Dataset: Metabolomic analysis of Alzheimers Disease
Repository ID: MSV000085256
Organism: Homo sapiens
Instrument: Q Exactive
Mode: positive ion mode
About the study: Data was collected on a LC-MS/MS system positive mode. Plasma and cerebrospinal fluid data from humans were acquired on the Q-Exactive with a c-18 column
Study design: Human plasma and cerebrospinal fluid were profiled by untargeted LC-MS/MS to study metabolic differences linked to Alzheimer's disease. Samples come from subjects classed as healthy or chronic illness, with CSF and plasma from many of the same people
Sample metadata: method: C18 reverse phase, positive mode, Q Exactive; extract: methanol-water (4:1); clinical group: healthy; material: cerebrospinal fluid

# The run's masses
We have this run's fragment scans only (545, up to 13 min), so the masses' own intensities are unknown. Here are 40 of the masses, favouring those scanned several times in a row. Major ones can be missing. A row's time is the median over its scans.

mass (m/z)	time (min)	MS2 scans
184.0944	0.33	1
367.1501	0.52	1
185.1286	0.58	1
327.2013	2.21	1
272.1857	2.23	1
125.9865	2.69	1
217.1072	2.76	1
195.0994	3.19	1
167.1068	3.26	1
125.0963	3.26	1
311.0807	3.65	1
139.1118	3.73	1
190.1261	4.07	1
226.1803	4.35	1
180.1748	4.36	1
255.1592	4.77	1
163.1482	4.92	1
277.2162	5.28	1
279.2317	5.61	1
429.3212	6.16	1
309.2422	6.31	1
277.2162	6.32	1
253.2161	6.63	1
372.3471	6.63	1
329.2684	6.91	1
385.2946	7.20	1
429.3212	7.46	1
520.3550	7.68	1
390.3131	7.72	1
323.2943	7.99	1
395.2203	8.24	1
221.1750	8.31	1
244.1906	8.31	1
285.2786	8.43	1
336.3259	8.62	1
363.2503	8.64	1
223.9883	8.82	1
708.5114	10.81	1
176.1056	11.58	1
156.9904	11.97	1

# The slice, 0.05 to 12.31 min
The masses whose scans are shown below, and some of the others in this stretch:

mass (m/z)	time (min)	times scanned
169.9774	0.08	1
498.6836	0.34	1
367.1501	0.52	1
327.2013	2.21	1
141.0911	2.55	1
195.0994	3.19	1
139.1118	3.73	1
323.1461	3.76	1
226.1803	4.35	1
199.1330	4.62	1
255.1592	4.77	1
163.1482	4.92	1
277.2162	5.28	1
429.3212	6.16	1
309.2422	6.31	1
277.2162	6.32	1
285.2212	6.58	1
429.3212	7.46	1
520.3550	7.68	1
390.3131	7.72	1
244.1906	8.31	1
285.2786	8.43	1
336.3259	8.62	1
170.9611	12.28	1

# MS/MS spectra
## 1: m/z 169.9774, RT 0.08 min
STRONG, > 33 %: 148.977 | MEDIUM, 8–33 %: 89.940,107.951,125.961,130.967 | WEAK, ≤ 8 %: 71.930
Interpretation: Reads as inorganic or metal-containing ion.

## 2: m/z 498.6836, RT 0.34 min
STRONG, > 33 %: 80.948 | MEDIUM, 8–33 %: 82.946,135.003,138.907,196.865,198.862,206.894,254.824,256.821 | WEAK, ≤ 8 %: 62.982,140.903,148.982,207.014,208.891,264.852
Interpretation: Reads as inorganic or metal-containing ion.

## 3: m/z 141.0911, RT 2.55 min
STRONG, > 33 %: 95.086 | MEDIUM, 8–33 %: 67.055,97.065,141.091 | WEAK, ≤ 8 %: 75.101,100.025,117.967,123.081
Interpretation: Ion C8H13O2+, likely [M+H]+ of C8H12O2; structure open.
Assigned peaks: 141.091 precursor; 123.081 C8H11O+ loss of H2O; 97.065 C6H9O+ loss of C2H4O; 95.086 C7H11+ loss of CH2O2; 67.055 C5H7+ loss of C3H6O2

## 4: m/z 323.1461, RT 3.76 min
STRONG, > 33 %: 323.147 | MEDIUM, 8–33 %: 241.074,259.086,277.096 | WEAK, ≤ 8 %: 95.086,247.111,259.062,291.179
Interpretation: Ion formula probably C15H24NaO6+. Another ion of the same compound would help confirm this.

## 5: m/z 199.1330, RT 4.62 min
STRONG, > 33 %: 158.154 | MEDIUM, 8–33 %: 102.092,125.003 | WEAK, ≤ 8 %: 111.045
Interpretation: Ion formula probably C11H19O3+. Another ion of the same compound would help confirm this. Some main peaks are unassigned, so the spectrum may be mixed.

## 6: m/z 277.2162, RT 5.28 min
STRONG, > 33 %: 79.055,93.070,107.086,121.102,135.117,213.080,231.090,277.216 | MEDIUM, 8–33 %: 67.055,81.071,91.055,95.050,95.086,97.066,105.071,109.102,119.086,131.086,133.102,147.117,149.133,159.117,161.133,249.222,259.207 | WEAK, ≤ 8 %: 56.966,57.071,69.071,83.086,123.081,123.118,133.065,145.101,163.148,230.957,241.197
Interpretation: Composition C18H29O2+; not identified further.
Assigned peaks: 277.216 precursor; 259.207 C18H27O+ loss of H2O; 249.222 C17H29O+ loss of CO; 241.197 C18H25+ loss of 2 H2O; 163.148 C12H19+; 161.133 C12H17+; 159.117 C12H15+; 149.133 C11H17+; 147.117 C11H15+; 135.117 C10H15+; 133.102 C10H13+; 133.065 C9H9O+; 131.086 C10H11+; 123.118 C9H15+; 123.081 C8H11O+; 121.102 C9H13+; 119.086 C9H11+; 109.102 C8H13+; 107.086 C8H11+; 105.071 C8H9+; 97.066 C6H9O+; 95.086 C7H11+; 95.050 C6H7O+; 93.070 C7H9+; 91.055 C7H7+; 83.086 C6H11+; 81.071 C6H9+; 79.055 C6H7+; 69.071 C5H9+; 67.055 C5H7+; 57.071 C4H9+

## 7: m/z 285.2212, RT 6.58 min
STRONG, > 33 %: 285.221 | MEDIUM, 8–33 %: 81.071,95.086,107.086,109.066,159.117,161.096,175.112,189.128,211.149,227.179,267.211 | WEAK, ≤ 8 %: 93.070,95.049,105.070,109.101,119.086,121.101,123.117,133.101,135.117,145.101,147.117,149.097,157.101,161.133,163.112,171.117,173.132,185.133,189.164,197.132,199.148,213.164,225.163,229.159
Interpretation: A weak lead: FA 20:5, C20H30O2, [M+H-H2O]+.
Assigned peaks: 285.221 precursor; 267.211 C20H27+ loss of H2O; 229.159 C16H21O+ loss of C4H8; 213.164 C16H21+ loss of C4H8O; 211.149 C16H19+ loss of C4H10O; 199.148 C15H19+ loss of C5H10O; 197.132 C15H17+ loss of C5H12O; 189.164 C14H21+ loss of C6H8O; 189.128 C13H17O+ loss of C7H12; 185.133 C14H17+; 175.112 C12H15O+; 173.132 C13H17+; 171.117 C13H15+; 163.112 C11H15O+; 161.133 C12H17+; 161.096 C11H13O+; 159.117 C12H15+; 157.101 C12H13+; 149.097 C10H13O+; 147.117 C11H15+; 145.101 C11H13+; 135.117 C10H15+; 133.101 C10H13+; 123.117 C9H15+; 121.101 C9H13+; 119.086 C9H11+; 109.101 C8H13+; 109.066 C7H9O+; 107.086 C8H11+; 105.070 C8H9+; 95.086 C7H11+; 95.049 C6H7O+; 93.070 C7H9+; 81.071 C6H9+

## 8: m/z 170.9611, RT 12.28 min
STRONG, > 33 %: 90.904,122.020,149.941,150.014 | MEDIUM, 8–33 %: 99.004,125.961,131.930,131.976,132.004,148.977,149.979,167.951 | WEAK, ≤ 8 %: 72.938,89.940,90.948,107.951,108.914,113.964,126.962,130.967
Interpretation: Reads as inorganic or metal-containing ion.

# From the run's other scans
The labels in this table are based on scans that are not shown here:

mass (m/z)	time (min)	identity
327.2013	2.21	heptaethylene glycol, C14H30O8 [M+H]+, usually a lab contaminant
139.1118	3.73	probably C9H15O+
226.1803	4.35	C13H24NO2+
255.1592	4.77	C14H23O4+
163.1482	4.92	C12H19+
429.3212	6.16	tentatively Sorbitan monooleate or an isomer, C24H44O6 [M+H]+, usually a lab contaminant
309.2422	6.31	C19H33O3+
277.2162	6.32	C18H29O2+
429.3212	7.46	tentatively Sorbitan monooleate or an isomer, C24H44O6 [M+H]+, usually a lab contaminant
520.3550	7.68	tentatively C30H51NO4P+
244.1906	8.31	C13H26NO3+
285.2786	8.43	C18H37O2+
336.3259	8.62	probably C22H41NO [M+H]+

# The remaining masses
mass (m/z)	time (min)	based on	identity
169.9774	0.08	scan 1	probably an inorganic or metal-containing ion
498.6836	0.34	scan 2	probably an inorganic or metal-containing ion
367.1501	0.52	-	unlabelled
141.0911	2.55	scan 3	probably C8H12O2 [M+H]+
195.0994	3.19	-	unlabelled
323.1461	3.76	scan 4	tentatively C15H24NaO6+
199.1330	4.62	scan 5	tentatively C11H19O3+ (the spectrum may be mixed)
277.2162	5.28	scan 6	C18H29O2+
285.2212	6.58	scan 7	tentatively FA 20:5, C20H30O2 [M+H-H2O]+
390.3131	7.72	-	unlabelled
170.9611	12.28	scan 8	probably an inorganic or metal-containing ion